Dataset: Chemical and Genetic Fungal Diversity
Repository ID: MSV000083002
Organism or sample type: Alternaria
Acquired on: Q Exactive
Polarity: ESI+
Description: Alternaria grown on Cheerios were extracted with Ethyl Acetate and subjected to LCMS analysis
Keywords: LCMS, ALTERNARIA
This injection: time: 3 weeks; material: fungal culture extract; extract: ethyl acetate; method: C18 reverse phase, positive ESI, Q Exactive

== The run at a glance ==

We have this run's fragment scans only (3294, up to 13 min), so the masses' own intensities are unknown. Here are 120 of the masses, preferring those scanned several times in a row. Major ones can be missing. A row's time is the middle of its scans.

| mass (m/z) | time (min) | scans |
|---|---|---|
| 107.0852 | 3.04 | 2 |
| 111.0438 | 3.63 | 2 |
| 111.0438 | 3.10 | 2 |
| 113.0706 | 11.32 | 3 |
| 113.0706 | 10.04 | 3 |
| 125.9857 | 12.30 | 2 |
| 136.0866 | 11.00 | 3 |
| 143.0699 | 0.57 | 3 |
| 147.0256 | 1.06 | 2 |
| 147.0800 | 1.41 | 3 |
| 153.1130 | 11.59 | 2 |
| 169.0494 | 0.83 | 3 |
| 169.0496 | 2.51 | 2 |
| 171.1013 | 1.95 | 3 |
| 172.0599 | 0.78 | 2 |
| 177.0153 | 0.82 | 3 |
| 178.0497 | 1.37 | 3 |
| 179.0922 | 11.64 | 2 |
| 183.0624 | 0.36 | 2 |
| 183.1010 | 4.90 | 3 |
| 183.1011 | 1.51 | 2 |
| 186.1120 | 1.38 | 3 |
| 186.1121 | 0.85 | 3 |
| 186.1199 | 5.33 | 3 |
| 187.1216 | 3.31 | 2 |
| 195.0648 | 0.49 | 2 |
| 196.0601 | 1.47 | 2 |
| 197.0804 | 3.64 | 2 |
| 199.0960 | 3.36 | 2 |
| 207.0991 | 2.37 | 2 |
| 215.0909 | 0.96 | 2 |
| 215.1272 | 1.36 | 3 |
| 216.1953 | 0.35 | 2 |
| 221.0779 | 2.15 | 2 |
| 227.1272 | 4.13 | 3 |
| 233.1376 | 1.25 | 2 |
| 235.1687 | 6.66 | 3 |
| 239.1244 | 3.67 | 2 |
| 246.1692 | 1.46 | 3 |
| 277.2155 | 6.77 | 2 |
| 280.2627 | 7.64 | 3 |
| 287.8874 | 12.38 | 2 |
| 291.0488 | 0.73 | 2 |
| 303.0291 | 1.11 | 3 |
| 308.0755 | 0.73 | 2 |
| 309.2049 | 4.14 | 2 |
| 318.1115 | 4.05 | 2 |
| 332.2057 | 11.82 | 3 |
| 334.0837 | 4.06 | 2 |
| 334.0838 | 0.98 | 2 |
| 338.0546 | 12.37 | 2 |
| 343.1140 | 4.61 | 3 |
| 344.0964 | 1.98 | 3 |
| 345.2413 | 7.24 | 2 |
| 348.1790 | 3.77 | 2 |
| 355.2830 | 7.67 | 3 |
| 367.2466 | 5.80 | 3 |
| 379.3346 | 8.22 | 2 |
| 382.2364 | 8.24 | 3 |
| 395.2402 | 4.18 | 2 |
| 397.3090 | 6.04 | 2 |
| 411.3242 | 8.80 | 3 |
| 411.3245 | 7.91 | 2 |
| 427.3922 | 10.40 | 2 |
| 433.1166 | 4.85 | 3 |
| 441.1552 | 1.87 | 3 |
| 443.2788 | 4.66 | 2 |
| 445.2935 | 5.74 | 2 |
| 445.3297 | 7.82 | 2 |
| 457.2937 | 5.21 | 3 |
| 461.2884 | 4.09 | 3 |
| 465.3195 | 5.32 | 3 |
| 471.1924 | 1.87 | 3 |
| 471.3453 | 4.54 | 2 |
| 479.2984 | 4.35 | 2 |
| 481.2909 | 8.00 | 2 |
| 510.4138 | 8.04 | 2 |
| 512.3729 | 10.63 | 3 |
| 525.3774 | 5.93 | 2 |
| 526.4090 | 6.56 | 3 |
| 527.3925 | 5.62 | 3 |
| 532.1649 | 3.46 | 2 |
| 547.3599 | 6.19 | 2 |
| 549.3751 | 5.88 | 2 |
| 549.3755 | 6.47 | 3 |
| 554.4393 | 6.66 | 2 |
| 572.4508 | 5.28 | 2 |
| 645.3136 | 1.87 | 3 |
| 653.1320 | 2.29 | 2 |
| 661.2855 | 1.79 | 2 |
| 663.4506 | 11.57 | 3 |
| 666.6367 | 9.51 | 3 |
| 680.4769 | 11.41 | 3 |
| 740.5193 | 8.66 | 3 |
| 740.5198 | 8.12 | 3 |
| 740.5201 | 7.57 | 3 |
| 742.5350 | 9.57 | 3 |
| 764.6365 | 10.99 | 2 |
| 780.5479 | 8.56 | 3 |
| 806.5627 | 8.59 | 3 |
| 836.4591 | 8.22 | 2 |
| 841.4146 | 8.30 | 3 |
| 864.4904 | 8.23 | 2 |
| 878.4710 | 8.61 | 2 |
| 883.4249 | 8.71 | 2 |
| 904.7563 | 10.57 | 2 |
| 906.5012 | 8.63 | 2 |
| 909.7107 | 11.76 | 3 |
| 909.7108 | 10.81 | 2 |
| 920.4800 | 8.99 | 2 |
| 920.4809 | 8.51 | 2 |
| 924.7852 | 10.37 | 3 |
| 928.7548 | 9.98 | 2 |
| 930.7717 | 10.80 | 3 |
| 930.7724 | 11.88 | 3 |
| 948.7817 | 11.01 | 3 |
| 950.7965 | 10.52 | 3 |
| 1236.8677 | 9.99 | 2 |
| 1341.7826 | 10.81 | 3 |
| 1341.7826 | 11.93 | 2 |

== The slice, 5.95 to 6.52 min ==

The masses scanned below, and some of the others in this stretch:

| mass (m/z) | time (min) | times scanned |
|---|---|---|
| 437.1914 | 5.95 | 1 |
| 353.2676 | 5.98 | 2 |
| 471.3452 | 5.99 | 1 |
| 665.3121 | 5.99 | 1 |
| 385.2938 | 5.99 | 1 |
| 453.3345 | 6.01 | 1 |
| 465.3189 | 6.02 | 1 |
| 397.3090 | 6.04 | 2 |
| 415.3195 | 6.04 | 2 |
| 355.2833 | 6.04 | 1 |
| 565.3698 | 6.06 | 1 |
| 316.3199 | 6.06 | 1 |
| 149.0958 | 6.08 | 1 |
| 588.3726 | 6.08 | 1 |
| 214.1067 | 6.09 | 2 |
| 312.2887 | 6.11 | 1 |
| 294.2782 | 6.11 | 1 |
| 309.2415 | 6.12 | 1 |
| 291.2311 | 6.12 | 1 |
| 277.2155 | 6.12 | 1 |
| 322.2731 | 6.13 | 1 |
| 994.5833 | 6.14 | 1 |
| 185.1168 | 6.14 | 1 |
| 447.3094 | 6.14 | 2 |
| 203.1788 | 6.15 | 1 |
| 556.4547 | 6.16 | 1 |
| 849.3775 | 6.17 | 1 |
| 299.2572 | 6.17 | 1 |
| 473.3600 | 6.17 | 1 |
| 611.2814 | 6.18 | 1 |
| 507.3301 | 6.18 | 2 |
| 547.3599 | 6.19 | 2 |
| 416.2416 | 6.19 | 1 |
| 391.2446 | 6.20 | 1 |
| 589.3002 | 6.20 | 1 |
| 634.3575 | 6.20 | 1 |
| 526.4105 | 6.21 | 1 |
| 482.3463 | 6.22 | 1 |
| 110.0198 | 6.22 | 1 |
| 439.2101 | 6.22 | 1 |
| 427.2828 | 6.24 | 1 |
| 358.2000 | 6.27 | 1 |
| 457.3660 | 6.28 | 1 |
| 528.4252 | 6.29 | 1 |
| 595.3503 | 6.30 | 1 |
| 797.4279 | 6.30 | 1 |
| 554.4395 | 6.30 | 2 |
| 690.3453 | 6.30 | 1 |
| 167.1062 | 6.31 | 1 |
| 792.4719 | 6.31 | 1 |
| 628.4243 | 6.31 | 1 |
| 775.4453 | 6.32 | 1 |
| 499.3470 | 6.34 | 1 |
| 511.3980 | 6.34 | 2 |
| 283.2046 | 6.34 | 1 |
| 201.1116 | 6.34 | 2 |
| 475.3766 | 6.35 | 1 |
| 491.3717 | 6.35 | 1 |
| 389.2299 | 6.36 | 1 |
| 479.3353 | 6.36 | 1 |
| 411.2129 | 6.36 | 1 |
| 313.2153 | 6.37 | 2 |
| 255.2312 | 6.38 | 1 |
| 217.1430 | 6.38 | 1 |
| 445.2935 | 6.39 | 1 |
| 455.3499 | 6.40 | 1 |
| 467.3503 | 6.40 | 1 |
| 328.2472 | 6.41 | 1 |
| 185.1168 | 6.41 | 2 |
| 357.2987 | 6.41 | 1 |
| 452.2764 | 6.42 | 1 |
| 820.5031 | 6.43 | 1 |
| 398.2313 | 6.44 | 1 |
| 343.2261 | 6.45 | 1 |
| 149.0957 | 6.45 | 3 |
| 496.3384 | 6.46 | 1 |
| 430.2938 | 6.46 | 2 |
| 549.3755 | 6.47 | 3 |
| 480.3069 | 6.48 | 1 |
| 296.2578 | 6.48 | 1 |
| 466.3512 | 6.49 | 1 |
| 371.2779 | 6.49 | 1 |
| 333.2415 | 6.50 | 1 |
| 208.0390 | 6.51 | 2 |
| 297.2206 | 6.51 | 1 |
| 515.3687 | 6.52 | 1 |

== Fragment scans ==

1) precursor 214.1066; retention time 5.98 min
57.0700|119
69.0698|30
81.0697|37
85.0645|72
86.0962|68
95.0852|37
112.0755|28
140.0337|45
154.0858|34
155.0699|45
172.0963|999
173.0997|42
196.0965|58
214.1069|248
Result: Composition C10H16NO4+; not identified further.
Annotated peaks:
- m/z 214.1069 precursor
- m/z 196.0965 C10H14NO3+ (loss of H2O)
- m/z 172.0963 C8H14NO3+ (loss of C2H2O)
- m/z 155.0699 C8H11O3+ (loss of C2H5NO)
- m/z 140.0337 C6H6NO3+ (loss of C4H10O)
- m/z 86.0962 C5H12N+
- m/z 85.0645 C5H9O+
- m/z 57.0700 C4H9+

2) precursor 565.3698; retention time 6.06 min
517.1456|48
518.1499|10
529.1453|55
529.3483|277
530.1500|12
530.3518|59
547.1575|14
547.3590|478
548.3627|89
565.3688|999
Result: Composition C30H54NaO8+; not identified further. Another ion of the same compound would help confirm this.
Annotated peaks:
- m/z 565.3688 precursor
- m/z 547.3590 C30H52NaO7+ (loss of H2O)

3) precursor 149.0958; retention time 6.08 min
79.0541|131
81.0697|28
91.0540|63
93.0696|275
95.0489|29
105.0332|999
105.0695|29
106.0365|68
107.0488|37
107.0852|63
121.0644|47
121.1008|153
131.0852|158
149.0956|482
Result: Composition C10H13O+; not identified further.
Annotated peaks:
- m/z 149.0956 precursor
- m/z 131.0852 C10H11+ (loss of H2O)
- m/z 121.0644 C8H9O+ (loss of C2H4)
- m/z 107.0852 C8H11+ (loss of C2H2O)
- m/z 105.0332 C7H5O+ (loss of C3H8)
- m/z 93.0696 C7H9+ (loss of C3H4O)
- m/z 91.0540 C7H7+ (loss of C3H6O)
- m/z 79.0541 C6H7+ (loss of C4H6O)

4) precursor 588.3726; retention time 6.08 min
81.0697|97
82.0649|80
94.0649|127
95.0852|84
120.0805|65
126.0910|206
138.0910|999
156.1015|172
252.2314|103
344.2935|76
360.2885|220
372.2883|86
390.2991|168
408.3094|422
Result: C30H54NO10+; most likely C30H53NO10 as [M+H]+. No structure assigned.
Annotated peaks:
- m/z 408.3094 C24H42NO4+
- m/z 390.2991 C24H40NO3+
- m/z 360.2885 C23H38NO2+
- m/z 344.2935 C23H38NO+
- m/z 252.2314 C16H30NO+
- m/z 156.1015 C8H14NO2+
- m/z 138.0910 C8H12NO+
- m/z 126.0910 C7H12NO+
- m/z 120.0805 C8H10N+
- m/z 95.0852 C7H11+
- m/z 94.0649 C6H8N+
- m/z 82.0649 C5H8N+
- m/z 81.0697 C6H9+

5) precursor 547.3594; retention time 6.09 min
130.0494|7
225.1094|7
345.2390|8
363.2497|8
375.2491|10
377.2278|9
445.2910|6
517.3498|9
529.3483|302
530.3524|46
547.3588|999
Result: C30H52NaO7+; most likely C30H52O7 as [M+Na]+. No structure assigned. Class: Prenol lipids.
Annotated peaks:
- m/z 547.3588 precursor
- m/z 529.3483 C30H50NaO6+ (loss of H2O)

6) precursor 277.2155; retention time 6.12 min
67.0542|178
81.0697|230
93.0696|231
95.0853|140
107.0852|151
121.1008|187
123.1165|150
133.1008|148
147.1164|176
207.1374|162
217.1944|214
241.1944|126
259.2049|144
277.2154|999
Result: Composition C18H29O2+; not identified further. May be an in-source fragment.
Annotated peaks:
- m/z 277.2154 precursor
- m/z 259.2049 C18H27O+ (loss of H2O)
- m/z 241.1944 C18H25+ (loss of 2 H2O)
- m/z 217.1944 C16H25+ (loss of C2H4O2)
- m/z 207.1374 C13H19O2+ (loss of C5H10)
- m/z 147.1164 C11H15+
- m/z 133.1008 C10H13+
- m/z 123.1165 C9H15+
- m/z 107.0852 C8H11+
- m/z 95.0853 C7H11+
- m/z 93.0696 C7H9+
- m/z 81.0697 C6H9+
- m/z 67.0542 C5H7+

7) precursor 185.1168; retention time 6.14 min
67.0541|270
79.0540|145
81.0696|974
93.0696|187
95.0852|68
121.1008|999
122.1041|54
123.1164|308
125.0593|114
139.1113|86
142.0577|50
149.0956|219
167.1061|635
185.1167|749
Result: Composition C10H17O3+; not identified further.
Annotated peaks:
- m/z 185.1167 precursor
- m/z 167.1061 C10H15O2+ (loss of H2O)
- m/z 149.0956 C10H13O+ (loss of 2 H2O)
- m/z 139.1113 C9H15O+ (loss of CH2O2)
- m/z 125.0593 C7H9O2+ (loss of C3H8O)
- m/z 123.1164 C9H15+ (loss of CH2O3)
- m/z 95.0852 C7H11+ (loss of C3H6O3)
- m/z 93.0696 C7H9+ (loss of C3H8O3)
- m/z 81.0696 C6H9+
- m/z 79.0540 C6H7+
- m/z 67.0541 C5H7+

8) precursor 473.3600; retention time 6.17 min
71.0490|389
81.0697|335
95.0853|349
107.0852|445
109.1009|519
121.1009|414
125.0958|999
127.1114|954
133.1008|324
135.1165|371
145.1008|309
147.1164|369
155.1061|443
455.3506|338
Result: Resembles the [M+H]+ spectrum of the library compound (CC1(C(=O)O)CCC2(C)CCC3(C)C(=C2C1)CC(=O)C1C2(C)CCC(=O)C(C)(C)C2CCC13C, m/z 469.3312); the precursor differs by +H4. 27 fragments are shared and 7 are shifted. So [M+H]+ of C30H48O4. Treat the relationship as a lead only.
Annotated peaks:
- m/z 455.3506 C30H47O3+ (loss of H2O)
- m/z 147.1164 C11H15+
- m/z 145.1008 C11H13+
- m/z 135.1165 C10H15+
- m/z 133.1008 C10H13+
- m/z 127.1114 C8H15O+
- m/z 125.0958 C8H13O+
- m/z 109.1009 C8H13+
- m/z 107.0852 C8H11+
- m/z 95.0853 C7H11+
- m/z 81.0697 C6H9+

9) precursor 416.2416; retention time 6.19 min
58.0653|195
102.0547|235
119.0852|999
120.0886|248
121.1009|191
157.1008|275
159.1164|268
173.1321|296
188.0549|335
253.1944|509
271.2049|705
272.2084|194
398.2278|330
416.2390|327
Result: C24H34NO5+; most likely C24H33NO5 as [M+H]+. No structure assigned.
Annotated peaks:
- m/z 416.2390 precursor
- m/z 271.2049 C19H27O+
- m/z 253.1944 C19H25+
- m/z 188.0549 C7H10NO5+
- m/z 173.1321 C13H17+
- m/z 159.1164 C12H15+
- m/z 157.1008 C12H13+
- m/z 119.0852 C9H11+
- m/z 102.0547 C4H8NO2+
- m/z 58.0653 C3H8N+

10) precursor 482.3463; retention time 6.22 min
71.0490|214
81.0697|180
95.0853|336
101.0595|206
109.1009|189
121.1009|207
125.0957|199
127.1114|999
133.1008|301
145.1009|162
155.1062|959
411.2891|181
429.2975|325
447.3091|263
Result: Tentative composition C27H48NO6+. Another ion of the same compound would help confirm this.
Annotated peaks:
- m/z 447.3091 C27H43O5+ (loss of H2O + NH3)
- m/z 429.2975 C27H41O4+ (loss of 2 H2O + NH3)
- m/z 411.2891 C27H39O3+
- m/z 155.1062 C9H15O2+
- m/z 145.1009 C11H13+
- m/z 133.1008 C10H13+
- m/z 127.1114 C8H15O+
- m/z 125.0957 C8H13O+
- m/z 109.1009 C8H13+
- m/z 101.0595 C5H9O2+
- m/z 95.0853 C7H11+
- m/z 81.0697 C6H9+
- m/z 71.0490 C4H7O+

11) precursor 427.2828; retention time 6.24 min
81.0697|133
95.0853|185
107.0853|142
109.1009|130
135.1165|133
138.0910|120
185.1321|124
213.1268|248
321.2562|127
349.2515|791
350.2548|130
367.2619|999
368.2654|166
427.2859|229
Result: Composition C27H39O4+; not identified further.
Annotated peaks:
- m/z 427.2859 precursor
- m/z 367.2619 C25H35O2+ (loss of C2H4O2)
- m/z 349.2515 C25H33O+ (loss of C2H6O3)
- m/z 321.2562 C24H33+
- m/z 213.1268 C15H17O+
- m/z 185.1321 C14H17+
- m/z 135.1165 C10H15+
- m/z 109.1009 C8H13+
- m/z 107.0853 C8H11+
- m/z 95.0853 C7H11+
- m/z 81.0697 C6H9+

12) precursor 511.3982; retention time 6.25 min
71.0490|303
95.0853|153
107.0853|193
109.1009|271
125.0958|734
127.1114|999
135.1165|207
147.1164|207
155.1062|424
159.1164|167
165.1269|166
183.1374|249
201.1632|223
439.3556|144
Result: C30H55O6+; most likely C30H54O6 as [M+H]+. No structure assigned. Class: Prenol lipids.
Annotated peaks:
- m/z 439.3556 C30H47O2+
- m/z 201.1632 C15H21+
- m/z 183.1374 C11H19O2+
- m/z 165.1269 C11H17O+
- m/z 159.1164 C12H15+
- m/z 155.1062 C9H15O2+
- m/z 147.1164 C11H15+
- m/z 135.1165 C10H15+
- m/z 127.1114 C8H15O+
- m/z 125.0958 C8H13O+
- m/z 109.1009 C8H13+
- m/z 107.0853 C8H11+
- m/z 95.0853 C7H11+
- m/z 71.0490 C4H7O+

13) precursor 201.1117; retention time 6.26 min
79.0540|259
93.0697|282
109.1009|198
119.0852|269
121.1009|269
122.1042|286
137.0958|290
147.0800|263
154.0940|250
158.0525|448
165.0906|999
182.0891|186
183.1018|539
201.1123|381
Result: C10H17O4+; most likely C10H16O4 as [M+H]+. No structure assigned.
Annotated peaks:
- m/z 201.1123 precursor
- m/z 183.1018 C10H15O3+ (loss of H2O)
- m/z 165.0906 C10H13O2+ (loss of 2 H2O)
- m/z 147.0800 C10H11O+ (loss of 3 H2O)
- m/z 137.0958 C9H13O+ (loss of CH2O2 + H2O)
- m/z 119.0852 C9H11+
- m/z 109.1009 C8H13+ (loss of C2H4O4)
- m/z 93.0697 C7H9+
- m/z 79.0540 C6H7+

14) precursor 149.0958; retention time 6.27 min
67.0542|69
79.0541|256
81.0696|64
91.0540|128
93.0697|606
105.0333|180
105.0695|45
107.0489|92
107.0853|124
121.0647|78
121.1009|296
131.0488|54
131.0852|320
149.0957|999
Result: Composition C10H13O+; not identified further.
Annotated peaks:
- m/z 149.0957 precursor
- m/z 131.0852 C10H11+ (loss of H2O)
- m/z 121.0647 C8H9O+ (loss of C2H4)
- m/z 107.0853 C8H11+ (loss of C2H2O)
- m/z 107.0489 C7H7O+ (loss of C3H6)
- m/z 105.0695 C8H9+ (loss of C2H4O)
- m/z 105.0333 C7H5O+ (loss of C3H8)
- m/z 93.0697 C7H9+ (loss of C3H4O)
- m/z 91.0540 C7H7+ (loss of C3H6O)
- m/z 81.0696 C6H9+ (loss of C4H4O)
- m/z 79.0541 C6H7+ (loss of C4H6O)
- m/z 67.0542 C5H7+ (loss of C5H6O)

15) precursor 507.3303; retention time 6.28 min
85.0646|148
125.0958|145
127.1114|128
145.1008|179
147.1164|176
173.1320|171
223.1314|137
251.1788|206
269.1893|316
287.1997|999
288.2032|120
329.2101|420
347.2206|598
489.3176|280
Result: Composition C29H47O7+; not identified further.
Annotated peaks:
- m/z 347.2206 C21H31O4+
- m/z 329.2101 C21H29O3+
- m/z 287.1997 C19H27O2+
- m/z 269.1893 C19H25O+
- m/z 251.1788 C19H23+
- m/z 223.1314 C13H19O3+
- m/z 173.1320 C13H17+
- m/z 147.1164 C11H15+
- m/z 145.1008 C11H13+
- m/z 127.1114 C8H15O+
- m/z 125.0958 C8H13O+
- m/z 85.0646 C5H9O+

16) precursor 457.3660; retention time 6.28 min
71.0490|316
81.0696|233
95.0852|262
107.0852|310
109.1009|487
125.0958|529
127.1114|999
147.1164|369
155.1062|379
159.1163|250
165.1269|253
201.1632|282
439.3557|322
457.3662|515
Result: Composition C30H49O3+; not identified further.
Annotated peaks:
- m/z 457.3662 precursor
- m/z 439.3557 C30H47O2+ (loss of H2O)
- m/z 201.1632 C15H21+
- m/z 165.1269 C11H17O+
- m/z 159.1163 C12H15+
- m/z 155.1062 C9H15O2+
- m/z 147.1164 C11H15+
- m/z 127.1114 C8H15O+
- m/z 125.0958 C8H13O+
- m/z 109.1009 C8H13+
- m/z 107.0852 C8H11+
- m/z 95.0852 C7H11+
- m/z 81.0696 C6H9+
- m/z 71.0490 C4H7O+

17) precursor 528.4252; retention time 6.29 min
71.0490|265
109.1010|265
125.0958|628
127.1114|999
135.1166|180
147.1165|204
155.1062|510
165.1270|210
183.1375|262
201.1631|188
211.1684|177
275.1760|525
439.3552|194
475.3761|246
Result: Elutes with scan 12, and the two masses fit one molecule, C30H54O6, as [M+H]+ there and [M+NH4]+ here. So this ion is probably C30H58NO6+.
Annotated peaks:
- m/z 475.3761 C30H51O4+ (loss of 2 H2O + NH3)
- m/z 439.3552 C30H47O2+
- m/z 211.1684 C13H23O2+
- m/z 201.1631 C15H21+
- m/z 183.1375 C11H19O2+
- m/z 165.1270 C11H17O+
- m/z 155.1062 C9H15O2+
- m/z 147.1165 C11H15+
- m/z 135.1166 C10H15+
- m/z 127.1114 C8H15O+
- m/z 125.0958 C8H13O+
- m/z 109.1010 C8H13+
- m/z 71.0490 C4H7O+

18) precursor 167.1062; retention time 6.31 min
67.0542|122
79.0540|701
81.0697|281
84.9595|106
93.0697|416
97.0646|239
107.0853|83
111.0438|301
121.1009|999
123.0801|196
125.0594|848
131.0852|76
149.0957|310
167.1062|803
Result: Composition C10H15O2+; not identified further.
Annotated peaks:
- m/z 167.1062 precursor
- m/z 149.0957 C10H13O+ (loss of H2O)
- m/z 131.0852 C10H11+ (loss of 2 H2O)
- m/z 125.0594 C7H9O2+ (loss of C3H6)
- m/z 123.0801 C8H11O+ (loss of C2H4O)
- m/z 111.0438 C6H7O2+ (loss of C4H8)
- m/z 107.0853 C8H11+ (loss of C2H4O2)
- m/z 97.0646 C6H9O+ (loss of C4H6O)
- m/z 93.0697 C7H9+ (loss of C3H6O2)
- m/z 81.0697 C6H9+ (loss of C4H6O2)
- m/z 79.0540 C6H7+ (loss of C4H8O2)
- m/z 67.0542 C5H7+

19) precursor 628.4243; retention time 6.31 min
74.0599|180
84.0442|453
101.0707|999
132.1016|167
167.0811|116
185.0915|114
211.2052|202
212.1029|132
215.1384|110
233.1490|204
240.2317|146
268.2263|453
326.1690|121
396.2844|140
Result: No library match. Ranked ion formulas (unconfirmed): C31H58N5O8+, score 0.24. Low-mass fragments fit 167.0811 C8H11N2O2+, 132.1016 C6H14NO2+, 101.0707 C4H9N2O+, 84.0442 C4H6NO+, 74.0599 C3H8NO+. Commonly read as 84.0442 (glutamate or glutamine fragment), though other structures fit.

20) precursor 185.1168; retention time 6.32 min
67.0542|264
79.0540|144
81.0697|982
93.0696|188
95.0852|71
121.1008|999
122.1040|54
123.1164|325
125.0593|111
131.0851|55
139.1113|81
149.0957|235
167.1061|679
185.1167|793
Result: Composition C10H17O3+; not identified further.
Annotated peaks:
- m/z 185.1167 precursor
- m/z 167.1061 C10H15O2+ (loss of H2O)
- m/z 149.0957 C10H13O+ (loss of 2 H2O)
- m/z 139.1113 C9H15O+ (loss of CH2O2)
- m/z 131.0851 C10H11+ (loss of 3 H2O)
- m/z 125.0593 C7H9O2+ (loss of C3H8O)
- m/z 123.1164 C9H15+ (loss of CH2O3)
- m/z 95.0852 C7H11+ (loss of C3H6O3)
- m/z 93.0696 C7H9+ (loss of C3H8O3)
- m/z 81.0697 C6H9+
- m/z 79.0540 C6H7+
- m/z 67.0542 C5H7+

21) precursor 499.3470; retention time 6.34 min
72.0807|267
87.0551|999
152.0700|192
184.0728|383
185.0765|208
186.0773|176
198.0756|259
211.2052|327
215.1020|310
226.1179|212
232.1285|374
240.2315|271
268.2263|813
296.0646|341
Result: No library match. Formula: undetermined. Low-mass fragments fit 152.0700 C8H10NO2+, 87.0551 C3H7N2O+, 72.0807 C4H10N+.

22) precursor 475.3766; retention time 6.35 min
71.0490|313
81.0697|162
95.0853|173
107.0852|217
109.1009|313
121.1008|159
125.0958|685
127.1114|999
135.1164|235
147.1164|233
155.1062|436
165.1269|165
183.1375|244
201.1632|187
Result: Composition C30H51O4+; not identified further. Class: Prenol lipids.
Annotated peaks:
- m/z 201.1632 C15H21+
- m/z 183.1375 C11H19O2+
- m/z 165.1269 C11H17O+
- m/z 155.1062 C9H15O2+
- m/z 147.1164 C11H15+
- m/z 135.1164 C10H15+
- m/z 127.1114 C8H15O+
- m/z 125.0958 C8H13O+
- m/z 109.1009 C8H13+
- m/z 107.0852 C8H11+
- m/z 95.0853 C7H11+
- m/z 81.0697 C6H9+
- m/z 71.0490 C4H7O+

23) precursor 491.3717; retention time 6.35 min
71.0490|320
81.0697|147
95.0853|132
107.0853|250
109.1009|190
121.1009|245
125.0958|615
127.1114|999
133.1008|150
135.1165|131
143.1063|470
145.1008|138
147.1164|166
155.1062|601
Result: Composition C30H51O5+; not identified further. Class: Prenol lipids.
Annotated peaks:
- m/z 155.1062 C9H15O2+
- m/z 147.1164 C11H15+
- m/z 145.1008 C11H13+
- m/z 143.1063 C8H15O2+
- m/z 135.1165 C10H15+
- m/z 133.1008 C10H13+
- m/z 127.1114 C8H15O+
- m/z 125.0958 C8H13O+
- m/z 109.1009 C8H13+
- m/z 107.0853 C8H11+
- m/z 95.0853 C7H11+
- m/z 81.0697 C6H9+
- m/z 71.0490 C4H7O+

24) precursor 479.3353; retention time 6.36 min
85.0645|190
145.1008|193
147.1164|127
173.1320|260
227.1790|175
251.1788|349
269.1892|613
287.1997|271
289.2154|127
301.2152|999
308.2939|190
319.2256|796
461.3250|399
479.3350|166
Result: C28H47O6+; most likely C28H46O6 as [M+H]+. No structure assigned.
Annotated peaks:
- m/z 479.3350 precursor
- m/z 461.3250 C28H45O5+ (loss of H2O)
- m/z 319.2256 C20H31O3+
- m/z 301.2152 C20H29O2+
- m/z 289.2154 C19H29O2+
- m/z 287.1997 C19H27O2+
- m/z 251.1788 C19H23+
- m/z 227.1790 C17H23+
- m/z 173.1320 C13H17+
- m/z 147.1164 C11H15+
- m/z 145.1008 C11H13+
- m/z 85.0645 C5H9O+

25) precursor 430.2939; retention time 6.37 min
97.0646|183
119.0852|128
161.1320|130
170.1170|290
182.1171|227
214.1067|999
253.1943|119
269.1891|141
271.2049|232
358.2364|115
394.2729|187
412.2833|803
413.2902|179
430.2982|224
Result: C26H39NO4, [M+H]+: CCC(C)c1c(O)c(C(=O)C2C3C(C)CC(C)CC3C=CC2C2(C)OC2C)c(O)n1C or an isomer (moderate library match).
Annotated peaks:
- m/z 430.2982 precursor
- m/z 412.2833 C26H38NO3+ (loss of H2O)
- m/z 394.2729 C26H36NO2+ (loss of 2 H2O)
- m/z 358.2364 C22H32NO3+ (loss of C4H8O)
- m/z 214.1067 C10H16NO4+
- m/z 182.1171 C10H16NO2+
- m/z 170.1170 C9H16NO2+
- m/z 161.1320 C12H17+
- m/z 119.0852 C9H11+
- m/z 97.0646 C6H9O+

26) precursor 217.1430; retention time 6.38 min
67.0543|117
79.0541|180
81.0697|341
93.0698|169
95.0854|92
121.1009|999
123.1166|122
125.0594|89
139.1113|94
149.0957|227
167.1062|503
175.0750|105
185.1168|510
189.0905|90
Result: C11H21O4+; most likely C11H20O4 as [M+H]+. No structure assigned.
Annotated peaks:
- m/z 185.1168 C10H17O3+ (loss of CH4O)
- m/z 167.1062 C10H15O2+
- m/z 149.0957 C10H13O+
- m/z 139.1113 C9H15O+ (loss of C2H6O3)
- m/z 123.1166 C9H15+ (loss of C2H6O4)
- m/z 95.0854 C7H11+
- m/z 93.0698 C7H9+
- m/z 81.0697 C6H9+
- m/z 79.0541 C6H7+
- m/z 67.0543 C5H7+

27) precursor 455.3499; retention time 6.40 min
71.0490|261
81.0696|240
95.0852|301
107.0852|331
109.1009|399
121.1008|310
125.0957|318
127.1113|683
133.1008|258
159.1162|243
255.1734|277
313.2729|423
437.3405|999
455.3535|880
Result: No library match. Formula: undetermined. Neutral losses: H2O to 437.3405. Low-mass fragments fit 159.1162 C12H15+, 133.1008 C10H13+, 127.1113 C8H15O+, 125.0957 C8H13O+, 109.1009 C8H13+, 107.0852 C8H11+, 95.0852 C7H11+, 81.0696 C6H9+, 71.0490 C4H7O+.

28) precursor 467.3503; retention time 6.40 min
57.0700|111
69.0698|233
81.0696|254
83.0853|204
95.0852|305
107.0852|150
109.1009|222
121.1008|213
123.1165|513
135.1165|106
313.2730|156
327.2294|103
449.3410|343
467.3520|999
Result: Composition C31H47O3+; not identified further.
Annotated peaks:
- m/z 467.3520 precursor
- m/z 449.3410 C31H45O2+ (loss of H2O)
- m/z 313.2730 C19H37O3+
- m/z 135.1165 C10H15+
- m/z 123.1165 C9H15+
- m/z 109.1009 C8H13+
- m/z 107.0852 C8H11+
- m/z 95.0852 C7H11+
- m/z 83.0853 C6H11+
- m/z 81.0696 C6H9+
- m/z 69.0698 C5H9+
- m/z 57.0700 C4H9+

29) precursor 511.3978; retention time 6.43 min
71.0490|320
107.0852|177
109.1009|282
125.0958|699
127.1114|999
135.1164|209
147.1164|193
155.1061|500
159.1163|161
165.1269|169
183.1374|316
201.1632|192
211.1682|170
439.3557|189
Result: C30H55O6+; most likely C30H54O6 as [M+H]+. No structure assigned.
Annotated peaks:
- m/z 439.3557 C30H47O2+
- m/z 211.1682 C13H23O2+
- m/z 201.1632 C15H21+
- m/z 183.1374 C11H19O2+
- m/z 165.1269 C11H17O+
- m/z 159.1163 C12H15+
- m/z 155.1061 C9H15O2+
- m/z 147.1164 C11H15+
- m/z 135.1164 C10H15+
- m/z 127.1114 C8H15O+
- m/z 125.0958 C8H13O+
- m/z 109.1009 C8H13+
- m/z 107.0852 C8H11+
- m/z 71.0490 C4H7O+

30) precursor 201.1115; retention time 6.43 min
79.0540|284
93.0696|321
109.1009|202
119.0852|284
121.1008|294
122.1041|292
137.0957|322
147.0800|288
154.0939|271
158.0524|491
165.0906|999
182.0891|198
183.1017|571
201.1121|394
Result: C10H17O4+; most likely C10H16O4 as [M+H]+. No structure assigned.
Annotated peaks:
- m/z 201.1121 precursor
- m/z 183.1017 C10H15O3+ (loss of H2O)
- m/z 165.0906 C10H13O2+ (loss of 2 H2O)
- m/z 147.0800 C10H11O+ (loss of 3 H2O)
- m/z 137.0957 C9H13O+ (loss of CH2O2 + H2O)
- m/z 119.0852 C9H11+
- m/z 109.1009 C8H13+ (loss of C2H4O4)
- m/z 93.0696 C7H9+
- m/z 79.0540 C6H7+

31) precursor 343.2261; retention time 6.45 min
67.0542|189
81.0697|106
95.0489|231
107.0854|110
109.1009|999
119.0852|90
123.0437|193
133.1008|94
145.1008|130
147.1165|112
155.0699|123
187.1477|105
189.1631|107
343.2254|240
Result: Composition C22H31O3+; not identified further.
Annotated peaks:
- m/z 343.2254 precursor
- m/z 189.1631 C14H21+
- m/z 187.1477 C14H19+
- m/z 155.0699 C8H11O3+
- m/z 147.1165 C11H15+
- m/z 145.1008 C11H13+
- m/z 133.1008 C10H13+
- m/z 123.0437 C7H7O2+
- m/z 119.0852 C9H11+
- m/z 109.1009 C8H13+
- m/z 107.0854 C8H11+
- m/z 95.0489 C6H7O+
- m/z 81.0697 C6H9+
- m/z 67.0542 C5H7+

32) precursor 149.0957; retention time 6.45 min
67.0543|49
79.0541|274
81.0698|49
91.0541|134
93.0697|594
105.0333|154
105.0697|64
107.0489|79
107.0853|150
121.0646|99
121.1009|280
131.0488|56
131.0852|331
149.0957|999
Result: Composition C10H13O+; not identified further.
Annotated peaks:
- m/z 149.0957 precursor
- m/z 131.0852 C10H11+ (loss of H2O)
- m/z 121.0646 C8H9O+ (loss of C2H4)
- m/z 107.0853 C8H11+ (loss of C2H2O)
- m/z 107.0489 C7H7O+ (loss of C3H6)
- m/z 105.0697 C8H9+ (loss of C2H4O)
- m/z 105.0333 C7H5O+ (loss of C3H8)
- m/z 93.0697 C7H9+ (loss of C3H4O)
- m/z 91.0541 C7H7+ (loss of C3H6O)
- m/z 81.0698 C6H9+ (loss of C4H4O)
- m/z 79.0541 C6H7+ (loss of C4H6O)
- m/z 67.0543 C5H7+ (loss of C5H6O)

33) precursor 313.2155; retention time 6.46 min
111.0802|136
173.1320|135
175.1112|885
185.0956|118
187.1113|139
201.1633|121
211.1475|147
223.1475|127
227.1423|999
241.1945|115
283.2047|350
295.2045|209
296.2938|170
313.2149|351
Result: Composition C21H29O2+; not identified further.
Annotated peaks:
- m/z 313.2149 precursor
- m/z 295.2045 C21H27O+ (loss of H2O)
- m/z 283.2047 C20H27O+ (loss of CH2O)
- m/z 241.1945 C18H25+ (loss of C3H4O2)
- m/z 227.1423 C16H19O+ (loss of C5H10O)
- m/z 223.1475 C17H19+ (loss of C4H10O2)
- m/z 211.1475 C16H19+
- m/z 201.1633 C15H21+
- m/z 187.1113 C13H15O+
- m/z 185.0956 C13H13O+
- m/z 175.1112 C12H15O+
- m/z 173.1320 C13H17+
- m/z 111.0802 C7H11O+

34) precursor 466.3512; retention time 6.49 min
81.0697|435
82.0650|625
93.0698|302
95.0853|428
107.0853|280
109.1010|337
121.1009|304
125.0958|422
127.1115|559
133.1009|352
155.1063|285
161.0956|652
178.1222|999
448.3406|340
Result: C27H48NO5+; most likely C27H47NO5 as [M+H]+. No structure assigned.
Annotated peaks:
- m/z 448.3406 C27H46NO4+ (loss of H2O)
- m/z 178.1222 C11H16NO+
- m/z 161.0956 C11H13O+
- m/z 155.1063 C9H15O2+
- m/z 133.1009 C10H13+
- m/z 127.1115 C8H15O+
- m/z 125.0958 C8H13O+
- m/z 109.1010 C8H13+
- m/z 107.0853 C8H11+
- m/z 95.0853 C7H11+
- m/z 93.0698 C7H9+
- m/z 82.0650 C5H8N+
- m/z 81.0697 C6H9+

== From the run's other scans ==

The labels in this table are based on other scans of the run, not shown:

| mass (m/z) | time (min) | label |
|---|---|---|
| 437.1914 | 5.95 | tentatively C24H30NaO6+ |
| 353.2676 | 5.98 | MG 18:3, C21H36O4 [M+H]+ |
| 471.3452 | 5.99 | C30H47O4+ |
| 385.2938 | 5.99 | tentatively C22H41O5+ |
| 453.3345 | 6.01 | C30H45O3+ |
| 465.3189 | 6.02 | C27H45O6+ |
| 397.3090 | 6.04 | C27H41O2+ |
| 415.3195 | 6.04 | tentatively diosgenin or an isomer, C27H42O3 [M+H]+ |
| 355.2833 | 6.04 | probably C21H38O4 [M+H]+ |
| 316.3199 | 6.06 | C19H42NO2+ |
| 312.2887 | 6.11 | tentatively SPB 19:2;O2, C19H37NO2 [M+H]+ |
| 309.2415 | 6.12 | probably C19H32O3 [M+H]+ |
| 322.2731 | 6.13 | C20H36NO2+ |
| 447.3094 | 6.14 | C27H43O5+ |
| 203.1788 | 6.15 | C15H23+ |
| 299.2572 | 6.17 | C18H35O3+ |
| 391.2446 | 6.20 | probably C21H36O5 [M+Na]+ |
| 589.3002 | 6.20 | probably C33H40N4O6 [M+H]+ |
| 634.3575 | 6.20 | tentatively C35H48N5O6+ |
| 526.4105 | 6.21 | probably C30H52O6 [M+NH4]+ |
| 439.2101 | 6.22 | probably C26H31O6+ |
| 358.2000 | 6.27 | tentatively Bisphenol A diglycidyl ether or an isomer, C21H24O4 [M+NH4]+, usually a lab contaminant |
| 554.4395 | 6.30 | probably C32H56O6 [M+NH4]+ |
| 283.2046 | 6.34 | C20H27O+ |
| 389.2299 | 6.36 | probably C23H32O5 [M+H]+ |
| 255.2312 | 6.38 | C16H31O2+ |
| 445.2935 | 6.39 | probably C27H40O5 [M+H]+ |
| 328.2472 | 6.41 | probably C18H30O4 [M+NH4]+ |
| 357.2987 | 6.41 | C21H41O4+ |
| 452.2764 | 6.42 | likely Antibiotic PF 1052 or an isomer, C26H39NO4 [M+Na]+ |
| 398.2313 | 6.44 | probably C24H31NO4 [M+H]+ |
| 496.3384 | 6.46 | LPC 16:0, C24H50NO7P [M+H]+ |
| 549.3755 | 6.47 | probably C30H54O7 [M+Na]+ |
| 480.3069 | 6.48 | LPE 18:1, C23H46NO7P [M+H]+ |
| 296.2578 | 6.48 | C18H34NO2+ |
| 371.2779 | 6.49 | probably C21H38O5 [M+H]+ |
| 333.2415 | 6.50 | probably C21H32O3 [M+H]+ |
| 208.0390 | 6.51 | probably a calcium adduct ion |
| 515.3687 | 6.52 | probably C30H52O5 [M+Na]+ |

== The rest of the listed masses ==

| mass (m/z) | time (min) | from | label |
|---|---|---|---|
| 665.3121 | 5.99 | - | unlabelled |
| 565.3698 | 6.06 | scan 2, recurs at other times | probably C30H54NaO8+ (perhaps background, or a peak's tail) |
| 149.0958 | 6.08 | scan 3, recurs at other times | C10H13O+ (perhaps background, or a peak's tail) |
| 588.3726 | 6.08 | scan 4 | probably C30H53NO10 [M+H]+ |
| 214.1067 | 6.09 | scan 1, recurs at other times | C10H16NO4+ (perhaps background, or a peak's tail) |
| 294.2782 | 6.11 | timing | probably [M+H-H2O]+ of the molecule that gives 312.2887 (tentatively SPB 19:2;O2) |
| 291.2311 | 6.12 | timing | probably [M+H-H2O]+ of the molecule that gives 309.2415 (C19H32O3) |
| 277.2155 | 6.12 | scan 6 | C18H29O2+ |
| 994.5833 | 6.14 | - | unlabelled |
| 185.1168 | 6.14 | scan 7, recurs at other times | C10H17O3+ (perhaps background, or a peak's tail) |
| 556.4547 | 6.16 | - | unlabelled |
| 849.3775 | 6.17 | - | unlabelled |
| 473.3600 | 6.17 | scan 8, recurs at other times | probably C30H48O4 [M+H]+ (perhaps background, or a peak's tail) |
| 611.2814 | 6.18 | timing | probably [M+Na]+ of the molecule that gives 589.3002 (C33H40N4O6) |
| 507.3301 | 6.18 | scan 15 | C29H47O7+ |
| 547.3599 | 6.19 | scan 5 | probably C30H52O7 [M+Na]+ |
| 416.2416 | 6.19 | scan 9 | probably C24H33NO5 [M+H]+ |
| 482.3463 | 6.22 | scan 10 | tentatively C27H48NO6+ |
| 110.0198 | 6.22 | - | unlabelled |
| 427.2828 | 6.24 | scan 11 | C27H39O4+ |
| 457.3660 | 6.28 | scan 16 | C30H49O3+ |
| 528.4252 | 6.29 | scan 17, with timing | probably [M+NH4]+ of the molecule that gives 511.3980 (C30H54O6) |
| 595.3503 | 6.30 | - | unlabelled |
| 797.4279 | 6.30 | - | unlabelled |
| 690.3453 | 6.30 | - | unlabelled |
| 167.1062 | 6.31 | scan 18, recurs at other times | C10H15O2+ (perhaps background, or a peak's tail) |
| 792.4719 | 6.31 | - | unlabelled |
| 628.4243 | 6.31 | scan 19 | unlabelled |
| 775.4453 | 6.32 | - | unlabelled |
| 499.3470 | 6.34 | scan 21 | unlabelled |
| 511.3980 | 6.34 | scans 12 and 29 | probably C30H54O6 [M+H]+ |
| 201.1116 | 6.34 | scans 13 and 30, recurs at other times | probably C10H16O4 [M+H]+ (perhaps background, or a peak's tail) |
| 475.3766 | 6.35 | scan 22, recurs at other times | C30H51O4+ (perhaps background, or a peak's tail) |
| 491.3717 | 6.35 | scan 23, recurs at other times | C30H51O5+ (perhaps background, or a peak's tail) |
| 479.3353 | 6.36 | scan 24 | probably C28H46O6 [M+H]+ |
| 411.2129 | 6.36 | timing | probably [M+Na]+ of the molecule that gives 389.2299 (C23H32O5) |
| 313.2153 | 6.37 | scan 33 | C21H29O2+ |
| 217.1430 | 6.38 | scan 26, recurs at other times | probably C11H20O4 [M+H]+ (perhaps background, or a peak's tail) |
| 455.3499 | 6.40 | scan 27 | unlabelled |
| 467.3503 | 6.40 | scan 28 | C31H47O3+ |
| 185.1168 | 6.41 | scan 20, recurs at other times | C10H17O3+ (perhaps background, or a peak's tail) |
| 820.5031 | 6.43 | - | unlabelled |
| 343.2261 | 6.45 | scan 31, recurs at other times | C22H31O3+ (perhaps background, or a peak's tail) |
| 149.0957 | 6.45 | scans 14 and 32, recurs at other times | C10H13O+ (perhaps background, or a peak's tail) |
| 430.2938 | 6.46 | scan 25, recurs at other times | tentatively CCC(C)c1c(O)c(C(=O)C2C3C(C)CC(C)CC3C=CC2C2(C)OC2C)c(O)n1C or an isomer, C26H39NO4 [M+H]+ (perhaps background, or a peak's tail) |
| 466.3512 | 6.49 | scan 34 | probably C27H47NO5 [M+H]+ |
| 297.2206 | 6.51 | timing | probably [M+H-2H2O]+ of the molecule that gives 333.2415 (C21H32O3) |

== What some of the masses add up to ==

- At 6.11 min, 2 masses probably come from one molecule, tentatively SPB 19:2;O2 (C19H37NO2): 312.2887 [M+H]+ and 294.2782 [M+H-H2O]+.
- At 6.12 min, 2 masses probably come from one molecule, C19H32O3: 309.2415 [M+H]+ and 291.2311 [M+H-H2O]+.
- At 6.20 min, 2 masses probably come from one molecule, C33H40N4O6: 589.3002 [M+H]+ and 611.2814 [M+Na]+.
- At 6.34 min, 2 masses probably come from one molecule, C30H54O6: 511.3980 [M+H]+ and 528.4252 [M+NH4]+.
- At 6.36 min, 2 masses probably come from one molecule, C23H32O5: 389.2299 [M+H]+ and 411.2129 [M+Na]+.
- At 6.50 min, 2 masses probably come from one molecule, C21H32O3: 333.2415 [M+H]+ and 297.2206 [M+H-2H2O]+.